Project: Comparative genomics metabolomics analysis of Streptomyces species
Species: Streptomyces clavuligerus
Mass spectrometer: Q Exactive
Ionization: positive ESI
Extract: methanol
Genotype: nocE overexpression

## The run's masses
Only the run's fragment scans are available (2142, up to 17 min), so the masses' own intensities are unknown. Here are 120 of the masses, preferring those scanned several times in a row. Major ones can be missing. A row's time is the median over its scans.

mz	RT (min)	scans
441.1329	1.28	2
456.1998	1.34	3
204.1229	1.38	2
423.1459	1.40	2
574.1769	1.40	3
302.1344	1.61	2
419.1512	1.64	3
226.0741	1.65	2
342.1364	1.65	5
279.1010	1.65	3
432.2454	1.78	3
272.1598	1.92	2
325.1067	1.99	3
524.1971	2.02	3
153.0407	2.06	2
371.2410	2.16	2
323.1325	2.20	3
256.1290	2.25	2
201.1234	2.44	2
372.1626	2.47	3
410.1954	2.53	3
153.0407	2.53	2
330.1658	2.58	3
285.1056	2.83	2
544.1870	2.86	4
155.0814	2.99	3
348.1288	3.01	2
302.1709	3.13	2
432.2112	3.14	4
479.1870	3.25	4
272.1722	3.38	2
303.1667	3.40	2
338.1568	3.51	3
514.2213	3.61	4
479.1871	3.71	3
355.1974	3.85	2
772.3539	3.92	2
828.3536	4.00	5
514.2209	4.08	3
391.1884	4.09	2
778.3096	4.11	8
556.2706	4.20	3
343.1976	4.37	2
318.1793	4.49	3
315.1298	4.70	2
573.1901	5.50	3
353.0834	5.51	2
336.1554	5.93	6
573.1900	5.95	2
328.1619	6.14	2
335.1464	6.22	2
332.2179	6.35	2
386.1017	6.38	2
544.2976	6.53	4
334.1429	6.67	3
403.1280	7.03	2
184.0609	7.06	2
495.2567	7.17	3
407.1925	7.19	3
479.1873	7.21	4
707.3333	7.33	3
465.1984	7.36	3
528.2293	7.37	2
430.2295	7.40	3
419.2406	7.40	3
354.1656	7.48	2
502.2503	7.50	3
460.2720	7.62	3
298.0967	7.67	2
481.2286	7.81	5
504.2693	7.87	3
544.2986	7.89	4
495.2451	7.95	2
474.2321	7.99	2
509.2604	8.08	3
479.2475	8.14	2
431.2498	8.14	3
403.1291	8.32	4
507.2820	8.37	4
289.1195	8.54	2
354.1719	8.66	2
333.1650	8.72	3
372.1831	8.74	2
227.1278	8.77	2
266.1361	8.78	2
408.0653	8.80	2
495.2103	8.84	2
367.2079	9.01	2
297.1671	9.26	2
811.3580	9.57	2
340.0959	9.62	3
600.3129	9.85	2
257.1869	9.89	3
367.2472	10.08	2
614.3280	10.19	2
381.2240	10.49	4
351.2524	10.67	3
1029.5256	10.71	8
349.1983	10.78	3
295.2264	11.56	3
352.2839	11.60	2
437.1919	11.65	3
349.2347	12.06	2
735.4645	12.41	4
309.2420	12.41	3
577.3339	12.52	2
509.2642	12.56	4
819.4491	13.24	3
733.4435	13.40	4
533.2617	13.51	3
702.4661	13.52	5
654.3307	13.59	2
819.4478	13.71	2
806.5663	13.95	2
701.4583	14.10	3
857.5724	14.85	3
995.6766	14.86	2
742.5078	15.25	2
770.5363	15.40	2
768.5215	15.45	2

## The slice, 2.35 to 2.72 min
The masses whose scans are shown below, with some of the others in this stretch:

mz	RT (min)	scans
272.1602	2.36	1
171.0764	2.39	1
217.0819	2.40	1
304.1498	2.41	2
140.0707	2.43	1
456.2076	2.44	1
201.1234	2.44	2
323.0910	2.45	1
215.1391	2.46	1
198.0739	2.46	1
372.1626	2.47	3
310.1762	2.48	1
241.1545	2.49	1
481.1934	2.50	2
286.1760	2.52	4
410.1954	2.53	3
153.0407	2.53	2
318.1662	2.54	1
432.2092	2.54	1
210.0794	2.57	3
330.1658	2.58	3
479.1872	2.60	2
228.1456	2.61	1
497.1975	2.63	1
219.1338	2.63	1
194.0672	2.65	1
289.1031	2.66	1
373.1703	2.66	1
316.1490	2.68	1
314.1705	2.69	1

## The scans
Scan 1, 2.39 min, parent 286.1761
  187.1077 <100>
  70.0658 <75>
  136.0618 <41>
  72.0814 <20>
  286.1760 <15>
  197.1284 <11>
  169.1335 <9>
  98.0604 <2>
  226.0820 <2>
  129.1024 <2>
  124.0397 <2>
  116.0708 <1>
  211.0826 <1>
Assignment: C13H24N3O4+; most likely C13H23N3O4 as [M+H]+. No structure assigned. (p = 0.99).
Peak assignments:
- 70.0658 C4H8N+
- 72.0814 C4H10N+
- 169.1335 C9H17N2O+
- 187.1077 C8H15N2O3+ (C5H9NO lost)
- 197.1284 C10H17N2O2+ (C3H7NO2 lost)
- 286.1760 C13H24N3O4+ (precursor)
Ranked candidates for C13H23N3O4 [M+H]+:
- Val-Pro-Ala, CC(NC(=O)C1CCCN1C(=O)C(N)C(C)C)C(=O)O (0.46)
- other (0.54)

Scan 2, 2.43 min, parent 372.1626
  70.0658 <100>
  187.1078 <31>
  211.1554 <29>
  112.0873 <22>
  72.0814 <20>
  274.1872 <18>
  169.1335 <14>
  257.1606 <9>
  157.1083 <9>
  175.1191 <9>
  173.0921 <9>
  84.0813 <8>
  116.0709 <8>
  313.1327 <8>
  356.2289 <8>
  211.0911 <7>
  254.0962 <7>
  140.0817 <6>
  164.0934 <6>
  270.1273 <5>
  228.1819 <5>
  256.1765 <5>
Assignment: Losses from the precursor: H3PO4 to 274.1872. Low-mass fragments fit 173.0921 C7H13N2O3+, 169.1335 C9H17N2O+, 164.0934 C7H10N5+, 157.1083 C6H13N4O+, 140.0817 C6H10N3O+, 116.0709 C5H10NO2+, 112.0873 C5H10N3+, 84.0813 C5H10N+, 72.0814 C4H10N+, 70.0658 C4H8N+. No confident formula. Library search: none.

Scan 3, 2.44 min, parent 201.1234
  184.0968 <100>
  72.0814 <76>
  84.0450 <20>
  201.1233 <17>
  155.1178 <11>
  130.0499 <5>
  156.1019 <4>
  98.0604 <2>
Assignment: Ion formula C9H17N2O3+; adduct and structure open. (p = 1.00). Class: Carboxylic acids and derivatives.
Peak assignments:
- 72.0814 C4H10N+
- 84.0450 C4H6NO+
- 130.0499 C5H8NO3+ (C4H9N lost)
- 155.1178 C8H15N2O+ (CH2O2 lost)
- 156.1019 C8H14NO2+ (CH3NO lost)
- 184.0968 C9H14NO3+ (NH3 lost)
- 201.1233 C9H17N2O3+ (precursor)

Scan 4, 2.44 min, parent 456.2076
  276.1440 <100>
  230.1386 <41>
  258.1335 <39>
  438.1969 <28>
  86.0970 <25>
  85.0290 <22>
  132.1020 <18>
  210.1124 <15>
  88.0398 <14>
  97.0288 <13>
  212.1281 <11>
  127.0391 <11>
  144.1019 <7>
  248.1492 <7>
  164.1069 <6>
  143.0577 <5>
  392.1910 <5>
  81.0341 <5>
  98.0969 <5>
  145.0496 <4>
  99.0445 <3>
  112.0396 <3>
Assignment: Ion formula C18H34NO12+; adduct and structure open. (p = 1.00).
Peak assignments:
- 81.0341 C5H5O+
- 85.0290 C4H5O2+
- 86.0970 C5H12N+
- 88.0398 C3H6NO2+
- 97.0288 C5H5O2+
- 98.0969 C6H12N+
- 127.0391 C6H7O3+
- 132.1020 C6H14NO2+
- 144.1019 C7H14NO2+
- 164.1069 C10H14NO+
- 210.1124 C11H16NO3+
- 212.1281 C11H18NO3+
- 230.1386 C11H20NO4+
- 248.1492 C11H22NO5+
- 258.1335 C12H20NO5+
- 276.1440 C12H22NO6+
- 392.1910 C17H30NO9+ (CH2O2 + H2O lost)
- 438.1969 C18H32NO11+ (H2O lost)

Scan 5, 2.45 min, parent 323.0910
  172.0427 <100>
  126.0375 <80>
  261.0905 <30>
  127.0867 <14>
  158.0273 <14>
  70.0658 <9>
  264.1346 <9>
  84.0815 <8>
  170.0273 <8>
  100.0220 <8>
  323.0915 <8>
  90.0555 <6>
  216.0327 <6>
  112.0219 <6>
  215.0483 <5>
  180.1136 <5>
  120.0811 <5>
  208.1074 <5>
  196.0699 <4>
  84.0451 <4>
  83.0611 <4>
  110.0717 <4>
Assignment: Low-mass fragments fit 127.0867 C6H11N2O+, 90.0555 C3H8NO2+, 84.0815 C5H10N+. Candidate ion formulas, none certain: C11H19N2O7S+ 0.18. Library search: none.

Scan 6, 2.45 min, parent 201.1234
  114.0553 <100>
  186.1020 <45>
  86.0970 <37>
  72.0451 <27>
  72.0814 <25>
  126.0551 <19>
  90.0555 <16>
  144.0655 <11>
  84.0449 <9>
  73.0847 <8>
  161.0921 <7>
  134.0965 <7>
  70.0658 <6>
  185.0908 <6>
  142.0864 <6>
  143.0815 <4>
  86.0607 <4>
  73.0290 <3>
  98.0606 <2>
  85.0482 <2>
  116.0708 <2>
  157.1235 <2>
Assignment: Best ion formula, uncertain: C9H17N2O3+. (p = 0.89).
Peak assignments:
- 70.0658 C4H8N+
- 72.0451 C3H6NO+
- 72.0814 C4H10N+
- 84.0449 C4H6NO+
- 86.0970 C5H12N+
- 90.0555 C3H8NO2+
- 114.0553 C5H8NO2+ (C4H9NO lost)
- 126.0551 C6H8NO2+ (C3H9NO lost)
- 142.0864 C7H12NO2+ (C2H5NO lost)
- 143.0815 C6H11N2O2+ (C3H6O lost)
- 144.0655 C6H10NO3+ (C3H7N lost)
- 161.0921 C6H13N2O3+ (C3H4 lost)

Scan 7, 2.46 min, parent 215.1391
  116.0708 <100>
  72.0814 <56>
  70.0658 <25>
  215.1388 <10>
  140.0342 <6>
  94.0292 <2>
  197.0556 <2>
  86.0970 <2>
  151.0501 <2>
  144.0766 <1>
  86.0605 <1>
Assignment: [M+H]+ of C10H18N2O3; probably Valylproline, CC(C)C(N)C(=O)N1CCCC1C(=O)O or a near isomer. (p = 0.76). Class: Carboxylic acids and derivatives.
Peak assignments:
- 70.0658 C4H8N+
- 72.0814 C4H10N+
- 116.0708 C5H10NO2+ (C5H9NO lost)
- 215.1388 C10H19N2O3+ (precursor)

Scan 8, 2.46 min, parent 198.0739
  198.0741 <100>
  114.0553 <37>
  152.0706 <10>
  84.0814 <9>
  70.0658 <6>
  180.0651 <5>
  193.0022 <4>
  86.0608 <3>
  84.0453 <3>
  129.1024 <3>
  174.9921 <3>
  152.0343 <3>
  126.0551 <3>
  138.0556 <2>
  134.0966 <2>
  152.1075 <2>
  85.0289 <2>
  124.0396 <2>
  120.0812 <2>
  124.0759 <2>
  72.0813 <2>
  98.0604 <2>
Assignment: C7H13NNaO4+; most likely C7H13NO4 as [M+Na]+. No structure assigned. This scan alone may not settle the call. (p = 0.77).
Peak assignments:
- 70.0658 C4H8N+
- 72.0813 C4H10N+
- 84.0453 C4H6NO+
- 84.0814 C5H10N+
- 85.0289 C4H5O2+
- 86.0608 C4H8NO+
- 98.0604 C5H8NO+
- 114.0553 C5H8NO2+ (C2H5NaO2 lost)
- 124.0396 C6H6NO2+
- 124.0759 C7H10NO+
- 126.0551 C6H8NO2+
- 138.0556 C7H8NO2+
- 198.0741 C7H13NNaO4+ (precursor)

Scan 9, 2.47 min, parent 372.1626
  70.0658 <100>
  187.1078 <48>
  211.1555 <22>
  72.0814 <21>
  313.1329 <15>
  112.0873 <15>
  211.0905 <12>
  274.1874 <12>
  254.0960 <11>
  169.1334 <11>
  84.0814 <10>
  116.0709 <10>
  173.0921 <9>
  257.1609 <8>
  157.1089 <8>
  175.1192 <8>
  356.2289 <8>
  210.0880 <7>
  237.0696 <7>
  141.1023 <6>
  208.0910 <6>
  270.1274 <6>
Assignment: Losses from the precursor: H3PO4 to 274.1874. Low-mass fragments fit 173.0921 C7H13N2O3+, 157.1089 C6H13N4O+, 141.1023 C7H13N2O+, 116.0709 C5H10NO2+, 112.0873 C5H10N3+, 84.0814 C5H10N+, 72.0814 C4H10N+. No confident formula. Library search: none.

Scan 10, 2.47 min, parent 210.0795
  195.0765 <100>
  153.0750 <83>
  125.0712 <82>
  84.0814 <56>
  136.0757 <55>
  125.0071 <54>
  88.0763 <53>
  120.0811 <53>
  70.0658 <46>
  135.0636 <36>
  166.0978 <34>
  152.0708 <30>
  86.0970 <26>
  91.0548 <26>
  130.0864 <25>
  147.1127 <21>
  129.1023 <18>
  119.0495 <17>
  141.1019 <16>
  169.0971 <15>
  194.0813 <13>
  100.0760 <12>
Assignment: Best ion formula, uncertain: C7H16NO4S+. This scan alone may not settle the call. Much of the strong signal is not assigned to this ion.

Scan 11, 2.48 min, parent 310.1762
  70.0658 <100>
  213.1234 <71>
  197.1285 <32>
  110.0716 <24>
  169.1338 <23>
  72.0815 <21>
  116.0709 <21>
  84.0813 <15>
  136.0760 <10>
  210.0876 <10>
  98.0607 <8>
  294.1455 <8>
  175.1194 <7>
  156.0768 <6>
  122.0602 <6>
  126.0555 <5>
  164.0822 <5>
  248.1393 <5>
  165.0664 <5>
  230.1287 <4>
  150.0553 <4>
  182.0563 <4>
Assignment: C15H24N3O4+; most likely C15H23N3O4 as [M+H]+. No structure assigned. (p = 0.98).
Peak assignments:
- 70.0658 C4H8N+
- 72.0815 C4H10N+
- 84.0813 C5H10N+
- 98.0607 C5H8NO+
- 110.0716 C5H8N3+
- 116.0709 C5H10NO2+
- 122.0602 C7H8NO+
- 126.0555 C6H8NO2+
- 136.0760 C8H10NO+
- 150.0553 C8H8NO2+
- 156.0768 C6H10N3O2+
- 164.0822 C8H10N3O+
- 165.0664 C8H9N2O2+
- 169.1338 C9H17N2O+
- 182.0563 C7H8N3O3+
- 197.1285 C10H17N2O2+
- 210.0876 C9H12N3O3+
- 213.1234 C10H17N2O3+ (C5H7NO lost)
- 230.1287 C13H16N3O+
- 248.1393 C13H18N3O2+ (C2H6O2 lost)
- 294.1455 C14H20N3O4+ (CH4 lost)

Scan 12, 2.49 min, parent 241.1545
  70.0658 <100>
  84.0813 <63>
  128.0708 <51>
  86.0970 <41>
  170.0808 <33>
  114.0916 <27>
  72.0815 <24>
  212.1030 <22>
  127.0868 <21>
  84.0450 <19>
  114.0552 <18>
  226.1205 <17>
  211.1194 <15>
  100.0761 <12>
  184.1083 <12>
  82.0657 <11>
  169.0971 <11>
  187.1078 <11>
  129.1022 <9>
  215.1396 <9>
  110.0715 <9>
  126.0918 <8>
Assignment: Ion formula C12H21N2O3+; adduct and structure open. (p = 0.90).
Peak assignments:
- 70.0658 C4H8N+
- 72.0815 C4H10N+
- 82.0657 C5H8N+
- 84.0450 C4H6NO+
- 84.0813 C5H10N+
- 86.0970 C5H12N+
- 100.0761 C5H10NO+
- 114.0552 C5H8NO2+
- 114.0916 C6H12NO+
- 126.0918 C7H12NO+
- 127.0868 C6H11N2O+
- 128.0708 C6H10NO2+
- 129.1022 C6H13N2O+
- 169.0971 C8H13N2O2+ (C4H8O lost)
- 170.0808 C8H12NO3+ (C4H9N lost)
- 187.1078 C8H15N2O3+ (C4H6 lost)
- 215.1396 C10H19N2O3+ (C2H2 lost)

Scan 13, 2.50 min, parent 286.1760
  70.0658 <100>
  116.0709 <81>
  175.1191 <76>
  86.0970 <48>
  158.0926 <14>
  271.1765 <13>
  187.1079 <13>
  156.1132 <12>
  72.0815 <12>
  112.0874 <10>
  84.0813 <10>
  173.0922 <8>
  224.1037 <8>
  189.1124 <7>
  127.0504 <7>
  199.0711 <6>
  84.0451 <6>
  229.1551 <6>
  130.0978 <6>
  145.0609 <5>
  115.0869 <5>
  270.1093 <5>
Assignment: C13H24N3O4+; most likely C13H23N3O4 as [M+H]+. No structure assigned. (p = 0.98).
Peak assignments:
- 70.0658 C4H8N+
- 72.0815 C4H10N+
- 84.0451 C4H6NO+
- 84.0813 C5H10N+
- 86.0970 C5H12N+
- 112.0874 C5H10N3+
- 115.0869 C5H11N2O+
- 116.0709 C5H10NO2+
- 127.0504 C5H7N2O2+
- 130.0978 C5H12N3O+
- 145.0609 C5H9N2O3+
- 156.1132 C7H14N3O+
- 158.0926 C6H12N3O2+
- 173.0922 C7H13N2O3+
- 187.1079 C8H15N2O3+ (C5H9NO lost)
- 189.1124 C9H17O4+ (C4H7N3 lost)
- 199.0711 C8H11N2O4+ (C5H13N lost)
- 224.1037 C10H14N3O3+
- 229.1551 C11H21N2O3+ (C2H3NO lost)

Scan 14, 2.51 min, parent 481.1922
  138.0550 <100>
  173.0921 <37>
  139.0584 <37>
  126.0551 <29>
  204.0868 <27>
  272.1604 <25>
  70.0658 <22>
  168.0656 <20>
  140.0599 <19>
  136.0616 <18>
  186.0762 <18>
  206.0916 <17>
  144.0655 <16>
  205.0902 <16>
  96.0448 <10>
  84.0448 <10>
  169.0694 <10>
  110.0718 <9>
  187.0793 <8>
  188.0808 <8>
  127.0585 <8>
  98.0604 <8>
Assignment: Low-mass fragments fit 173.0921 C7H13N2O3+, 168.0656 C8H10NO3+, 144.0655 C6H10NO3+, 138.0550 C7H8NO2+, 136.0616 C5H6N5+, 126.0551 C6H8NO2+, 110.0718 C5H8N3+, 98.0604 C5H8NO+, 96.0448 C5H6NO+, 84.0448 C4H6NO+, 70.0658 C4H8N+. No confident formula. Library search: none.

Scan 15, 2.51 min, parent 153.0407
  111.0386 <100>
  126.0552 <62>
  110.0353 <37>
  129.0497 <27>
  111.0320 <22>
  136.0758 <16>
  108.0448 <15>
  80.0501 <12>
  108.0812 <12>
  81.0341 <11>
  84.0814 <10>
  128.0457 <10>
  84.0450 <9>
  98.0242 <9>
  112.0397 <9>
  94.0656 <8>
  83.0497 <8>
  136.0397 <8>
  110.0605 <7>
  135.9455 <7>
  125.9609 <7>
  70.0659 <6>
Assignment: C5H5N4O2+; most likely C5H4N4O2 as [M+H]+. No structure assigned. Much of the strong signal is not assigned to this ion.

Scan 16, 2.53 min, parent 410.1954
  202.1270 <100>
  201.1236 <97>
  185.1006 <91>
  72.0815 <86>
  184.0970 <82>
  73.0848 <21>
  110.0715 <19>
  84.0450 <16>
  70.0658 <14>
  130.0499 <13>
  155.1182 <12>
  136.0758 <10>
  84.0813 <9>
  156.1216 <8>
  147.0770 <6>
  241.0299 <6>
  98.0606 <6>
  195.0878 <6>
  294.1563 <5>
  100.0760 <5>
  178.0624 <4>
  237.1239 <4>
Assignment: Low-mass fragments fit 155.1182 C8H15N2O+, 147.0770 C5H11N2O3+, 136.0758 C8H10NO+, 130.0499 C5H8NO3+, 110.0715 C5H8N3+, 98.0606 C5H8NO+, 84.0813 C5H10N+, 84.0450 C4H6NO+, 72.0815 C4H10N+. No confident formula. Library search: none.

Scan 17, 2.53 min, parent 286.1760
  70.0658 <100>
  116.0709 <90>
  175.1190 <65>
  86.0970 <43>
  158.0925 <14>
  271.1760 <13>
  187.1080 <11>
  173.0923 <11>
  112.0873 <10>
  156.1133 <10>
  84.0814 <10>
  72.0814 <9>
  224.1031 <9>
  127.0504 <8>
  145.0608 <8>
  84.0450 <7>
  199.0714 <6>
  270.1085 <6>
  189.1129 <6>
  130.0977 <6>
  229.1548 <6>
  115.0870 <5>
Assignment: C13H24N3O4+; most likely C13H23N3O4 as [M+H]+. No structure assigned. (p = 0.97).
Peak assignments:
- 70.0658 C4H8N+
- 72.0814 C4H10N+
- 84.0450 C4H6NO+
- 84.0814 C5H10N+
- 86.0970 C5H12N+
- 112.0873 C5H10N3+
- 115.0870 C5H11N2O+
- 116.0709 C5H10NO2+
- 127.0504 C5H7N2O2+
- 130.0977 C5H12N3O+
- 145.0608 C5H9N2O3+
- 156.1133 C7H14N3O+
- 158.0925 C6H12N3O2+
- 173.0923 C7H13N2O3+
- 187.1080 C8H15N2O3+ (C5H9NO lost)
- 189.1129 C9H17O4+ (C4H7N3 lost)
- 199.0714 C8H11N2O4+ (C5H13N lost)
- 224.1031 C10H14N3O3+
- 229.1548 C11H21N2O3+ (C2H3NO lost)

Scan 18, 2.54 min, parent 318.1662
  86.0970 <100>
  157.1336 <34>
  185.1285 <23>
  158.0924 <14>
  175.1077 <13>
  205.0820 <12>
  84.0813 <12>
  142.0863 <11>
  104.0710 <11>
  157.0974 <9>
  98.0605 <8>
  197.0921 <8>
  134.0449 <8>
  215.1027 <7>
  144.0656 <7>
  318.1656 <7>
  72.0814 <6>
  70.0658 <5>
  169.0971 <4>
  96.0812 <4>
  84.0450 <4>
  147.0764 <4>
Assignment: C13H24N3O6+; most likely C13H23N3O6 as [M+H]+. No structure assigned. (p = 0.96).
Peak assignments:
- 70.0658 C4H8N+
- 72.0814 C4H10N+
- 84.0450 C4H6NO+
- 84.0813 C5H10N+
- 86.0970 C5H12N+
- 96.0812 C6H10N+
- 98.0605 C5H8NO+
- 104.0710 C4H10NO2+
- 134.0449 C4H8NO4+
- 142.0863 C7H12NO2+
- 144.0656 C6H10NO3+
- 147.0764 C5H11N2O3+
- 157.0974 C7H13N2O2+
- 157.1336 C8H17N2O+
- 158.0924 C6H12N3O2+
- 169.0971 C8H13N2O2+
- 175.1077 C7H15N2O3+
- 185.1285 C9H17N2O2+
- 197.0921 C9H13N2O3+
- 205.0820 C7H13N2O5+
- 215.1027 C9H15N2O4+
- 318.1656 C13H24N3O6+ (precursor)

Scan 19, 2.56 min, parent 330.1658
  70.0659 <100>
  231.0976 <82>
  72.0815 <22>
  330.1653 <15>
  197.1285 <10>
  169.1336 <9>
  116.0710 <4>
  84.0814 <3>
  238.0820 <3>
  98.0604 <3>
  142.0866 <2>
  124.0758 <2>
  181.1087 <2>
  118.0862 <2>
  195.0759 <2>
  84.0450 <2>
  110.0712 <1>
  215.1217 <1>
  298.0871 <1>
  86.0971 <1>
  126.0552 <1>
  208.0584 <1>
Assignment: C14H24N3O6+; most likely C14H23N3O6 as [M+H]+. No structure assigned. (p = 1.00).
Peak assignments:
- 70.0659 C4H8N+
- 72.0815 C4H10N+
- 169.1336 C9H17N2O+
- 197.1285 C10H17N2O2+
- 231.0976 C9H15N2O5+ (C5H9NO lost)
- 330.1653 C14H24N3O6+ (precursor)
Ranked candidates for C14H23N3O6 [M+H]+:
- Val-Pro-Asp, CC(C)C(N)C(=O)N1CCCC1C(=O)NC(CC(=O)O)C(=O)O (0.43)
- other (0.57)

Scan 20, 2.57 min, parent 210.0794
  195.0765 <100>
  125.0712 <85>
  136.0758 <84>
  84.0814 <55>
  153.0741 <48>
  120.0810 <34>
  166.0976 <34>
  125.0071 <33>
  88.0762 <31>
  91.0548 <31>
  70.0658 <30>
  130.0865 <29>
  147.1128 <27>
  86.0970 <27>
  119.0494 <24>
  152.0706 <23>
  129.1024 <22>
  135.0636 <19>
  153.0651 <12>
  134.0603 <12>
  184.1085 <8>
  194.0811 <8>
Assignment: Best ion formula, uncertain: C7H16NO4S+. This scan alone may not settle the call. Much of the strong signal is not assigned to this ion.

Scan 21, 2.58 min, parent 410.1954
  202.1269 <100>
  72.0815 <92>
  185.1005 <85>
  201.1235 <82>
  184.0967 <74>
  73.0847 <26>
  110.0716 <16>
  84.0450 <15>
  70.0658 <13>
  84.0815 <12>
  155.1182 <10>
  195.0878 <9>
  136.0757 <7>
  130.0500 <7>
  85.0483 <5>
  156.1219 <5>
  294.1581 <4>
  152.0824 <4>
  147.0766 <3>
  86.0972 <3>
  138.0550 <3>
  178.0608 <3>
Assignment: Low-mass fragments fit 155.1182 C8H15N2O+, 136.0757 C8H10NO+, 130.0500 C5H8NO3+, 110.0716 C5H8N3+, 84.0450 C4H6NO+, 72.0815 C4H10N+. Candidate ion formulas, none certain: C16H32N3O7S+ 0.09. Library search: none.

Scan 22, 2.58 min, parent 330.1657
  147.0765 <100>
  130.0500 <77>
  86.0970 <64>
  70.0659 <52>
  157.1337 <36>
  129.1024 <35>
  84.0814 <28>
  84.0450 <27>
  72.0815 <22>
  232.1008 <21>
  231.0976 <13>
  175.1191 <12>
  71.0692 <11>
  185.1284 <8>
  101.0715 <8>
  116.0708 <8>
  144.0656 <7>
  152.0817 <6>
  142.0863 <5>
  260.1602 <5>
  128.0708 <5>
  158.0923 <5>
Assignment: C14H24N3O6+; most likely C14H23N3O6 as [M+H]+. No structure assigned. (p = 0.94).
Peak assignments:
- 70.0659 C4H8N+
- 72.0815 C4H10N+
- 84.0450 C4H6NO+
- 84.0814 C5H10N+
- 86.0970 C5H12N+
- 101.0715 C4H9N2O+
- 116.0708 C5H10NO2+
- 128.0708 C6H10NO2+
- 129.1024 C6H13N2O+
- 130.0500 C5H8NO3+
- 142.0863 C7H12NO2+
- 144.0656 C6H10NO3+
- 147.0765 C5H11N2O3+
- 152.0817 C7H10N3O+
- 157.1337 C8H17N2O+
- 158.0923 C6H12N3O2+
- 185.1284 C9H17N2O2+
- 231.0976 C9H15N2O5+ (C5H9NO lost)
- 260.1602 C11H22N3O4+ (C3H2O2 lost)

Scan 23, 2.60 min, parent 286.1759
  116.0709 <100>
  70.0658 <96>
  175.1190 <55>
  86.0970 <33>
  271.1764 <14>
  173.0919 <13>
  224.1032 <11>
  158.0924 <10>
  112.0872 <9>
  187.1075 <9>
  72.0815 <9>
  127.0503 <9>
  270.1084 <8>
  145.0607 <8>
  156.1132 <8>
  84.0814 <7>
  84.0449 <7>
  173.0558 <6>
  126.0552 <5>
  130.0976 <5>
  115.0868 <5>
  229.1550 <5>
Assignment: C13H24N3O4+; most likely C13H23N3O4 as [M+H]+. No structure assigned. (p = 0.96).
Peak assignments:
- 70.0658 C4H8N+
- 72.0815 C4H10N+
- 84.0449 C4H6NO+
- 84.0814 C5H10N+
- 86.0970 C5H12N+
- 112.0872 C5H10N3+
- 115.0868 C5H11N2O+
- 116.0709 C5H10NO2+
- 126.0552 C6H8NO2+
- 127.0503 C5H7N2O2+
- 130.0976 C5H12N3O+
- 145.0607 C5H9N2O3+
- 156.1132 C7H14N3O+
- 158.0924 C6H12N3O2+
- 173.0558 C6H9N2O4+
- 173.0919 C7H13N2O3+
- 187.1075 C8H15N2O3+ (C5H9NO lost)
- 224.1032 C10H14N3O3+
- 229.1550 C11H21N2O3+ (C2H3NO lost)

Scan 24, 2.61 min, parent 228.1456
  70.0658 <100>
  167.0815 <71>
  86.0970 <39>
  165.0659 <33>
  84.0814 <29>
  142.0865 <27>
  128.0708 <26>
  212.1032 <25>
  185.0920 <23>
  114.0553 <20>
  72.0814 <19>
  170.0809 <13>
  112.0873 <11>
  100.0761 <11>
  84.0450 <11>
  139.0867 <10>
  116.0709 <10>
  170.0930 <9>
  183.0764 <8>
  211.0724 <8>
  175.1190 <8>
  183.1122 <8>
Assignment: Best ion formula, uncertain: C9H18N5O2+. The call may need more than this one scan. (p = 0.75).
Peak assignments:
- 70.0658 C4H8N+
- 72.0814 C4H10N+
- 84.0450 C4H6NO+
- 84.0814 C5H10N+
- 86.0970 C5H12N+
- 100.0761 C5H10NO+
- 112.0873 C5H10N3+
- 114.0553 C5H8NO2+
- 116.0709 C5H10NO2+
- 128.0708 C6H10NO2+
- 139.0867 C7H11N2O+ (C2H7N3O lost)
- 142.0865 C7H12NO2+ (C2H6N4 lost)
- 167.0815 C8H11N2O2+ (CH7N3 lost)
- 170.0809 C6H10N4O2+•
- 170.0930 C7H12N3O2+ (C2H6N2 lost)
- 175.1190 C6H15N4O2+ (C3H3N lost)
- 185.0920 C6H11N5O2+•

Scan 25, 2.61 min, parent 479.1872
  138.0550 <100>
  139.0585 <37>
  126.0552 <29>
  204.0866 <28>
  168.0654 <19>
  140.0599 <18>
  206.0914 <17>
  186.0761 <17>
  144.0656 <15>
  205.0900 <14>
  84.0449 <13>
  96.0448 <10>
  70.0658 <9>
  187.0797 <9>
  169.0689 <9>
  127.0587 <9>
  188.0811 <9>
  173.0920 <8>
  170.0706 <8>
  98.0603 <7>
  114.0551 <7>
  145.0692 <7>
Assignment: [M+H-H2O]+ of C19H32N2O13; probably (NAG)(NAM)-None, CC(=O)NC1C(OC2C(CO)OC(O)C(NC(C)=O)C2OC(C)C(=O)O)OC(CO)C(O)C1O or a near isomer. (p = 0.77). Class: Organooxygen compounds.
Peak assignments:
- 70.0658 C4H8N+
- 84.0449 C4H6NO+
- 96.0448 C5H6NO+
- 98.0603 C5H8NO+
- 114.0551 C5H8NO2+
- 126.0552 C6H8NO2+
- 138.0550 C7H8NO2+
- 144.0656 C6H10NO3+
- 168.0654 C8H10NO3+
- 173.0920 C7H13N2O3+
- 186.0761 C8H12NO4+
- 204.0866 C8H14NO5+
Ranked candidates:
- (NAG)(NAM)-None, CC(=O)NC1C(OC2C(CO)OC(O)C(NC(C)=O)C2OC(C)C(=O)O)OC(CO)C(O)C1O as [M+H-H2O]+ (0.12)
- (NAG)(anNAM)-None, CC(=O)NC1C(OC2C3COC(O3)C(NC(C)=O)C2OC(C)C(=O)O)OC(CO)C(O)C1O as [M+H]+ (0.04)
- other (0.84)

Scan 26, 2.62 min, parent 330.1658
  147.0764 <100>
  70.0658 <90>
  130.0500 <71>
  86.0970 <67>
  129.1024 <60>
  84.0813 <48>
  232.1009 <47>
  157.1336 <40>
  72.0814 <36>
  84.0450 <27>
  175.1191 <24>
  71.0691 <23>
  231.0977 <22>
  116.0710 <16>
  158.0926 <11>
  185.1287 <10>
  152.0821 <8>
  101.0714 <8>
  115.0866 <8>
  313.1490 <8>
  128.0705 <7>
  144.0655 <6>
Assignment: C14H24N3O6+; most likely C14H23N3O6 as [M+H]+. No structure assigned. (p = 0.94).
Peak assignments:
- 70.0658 C4H8N+
- 72.0814 C4H10N+
- 84.0450 C4H6NO+
- 84.0813 C5H10N+
- 86.0970 C5H12N+
- 101.0714 C4H9N2O+
- 115.0866 C5H11N2O+
- 116.0710 C5H10NO2+
- 128.0705 C6H10NO2+
- 129.1024 C6H13N2O+
- 130.0500 C5H8NO3+
- 144.0655 C6H10NO3+
- 147.0764 C5H11N2O3+
- 152.0821 C7H10N3O+
- 157.1336 C8H17N2O+
- 158.0926 C6H12N3O2+
- 185.1287 C9H17N2O2+
- 231.0977 C9H15N2O5+ (C5H9NO lost)

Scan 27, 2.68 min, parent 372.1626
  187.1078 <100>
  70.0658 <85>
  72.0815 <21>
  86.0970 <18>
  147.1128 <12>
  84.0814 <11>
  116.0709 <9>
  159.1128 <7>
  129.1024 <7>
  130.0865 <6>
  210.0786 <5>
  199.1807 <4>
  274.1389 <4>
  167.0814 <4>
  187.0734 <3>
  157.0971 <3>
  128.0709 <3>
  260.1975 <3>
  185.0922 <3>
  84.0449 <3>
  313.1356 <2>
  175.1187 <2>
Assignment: Low-mass fragments fit 159.1128 C7H15N2O2+, 147.1128 C6H15N2O2+, 130.0865 C6H12NO2+, 129.1024 C6H13N2O+, 116.0709 C5H10NO2+, 86.0970 C5H12N+, 84.0814 C5H10N+, 72.0815 C4H10N+. No confident formula. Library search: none.

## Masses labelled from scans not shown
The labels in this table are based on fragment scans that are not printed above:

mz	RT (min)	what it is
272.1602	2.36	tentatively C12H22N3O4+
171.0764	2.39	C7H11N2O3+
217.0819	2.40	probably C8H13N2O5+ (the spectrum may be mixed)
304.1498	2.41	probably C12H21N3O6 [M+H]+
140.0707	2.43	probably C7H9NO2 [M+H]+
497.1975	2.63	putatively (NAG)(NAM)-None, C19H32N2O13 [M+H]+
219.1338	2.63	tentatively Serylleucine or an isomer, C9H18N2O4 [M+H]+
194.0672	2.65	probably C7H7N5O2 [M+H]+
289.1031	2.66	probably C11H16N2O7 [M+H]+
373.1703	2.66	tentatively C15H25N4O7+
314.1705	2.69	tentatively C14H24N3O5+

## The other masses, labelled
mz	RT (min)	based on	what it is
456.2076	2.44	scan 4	C18H34NO12+
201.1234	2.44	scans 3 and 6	C9H17N2O3+
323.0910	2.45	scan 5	unknown
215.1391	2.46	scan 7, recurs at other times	likely Valylproline or an isomer, C10H18N2O3 [M+H]+ (perhaps background, or a peak's tail)
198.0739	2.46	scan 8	probably C7H13NO4 [M+Na]+
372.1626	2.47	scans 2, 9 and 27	unknown
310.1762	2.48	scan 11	probably C15H23N3O4 [M+H]+
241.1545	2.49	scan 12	C12H21N2O3+
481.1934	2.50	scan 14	unknown
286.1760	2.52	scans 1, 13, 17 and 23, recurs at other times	probably C13H23N3O4 [M+H]+ (perhaps background, or a peak's tail)
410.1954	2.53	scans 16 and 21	unknown
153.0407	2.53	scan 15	probably C5H4N4O2 [M+H]+ (the spectrum may be mixed)
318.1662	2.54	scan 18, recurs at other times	probably C13H23N3O6 [M+H]+ (perhaps background, or a peak's tail)
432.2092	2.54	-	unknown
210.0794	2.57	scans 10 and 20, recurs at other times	tentatively C7H16NO4S+ (the spectrum may be mixed) (perhaps background, or a peak's tail)
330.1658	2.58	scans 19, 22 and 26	probably C14H23N3O6 [M+H]+
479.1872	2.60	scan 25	likely (NAG)(NAM)-None or an isomer, C19H32N2O13 [M+H-H2O]+
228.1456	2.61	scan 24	tentatively C9H18N5O2+
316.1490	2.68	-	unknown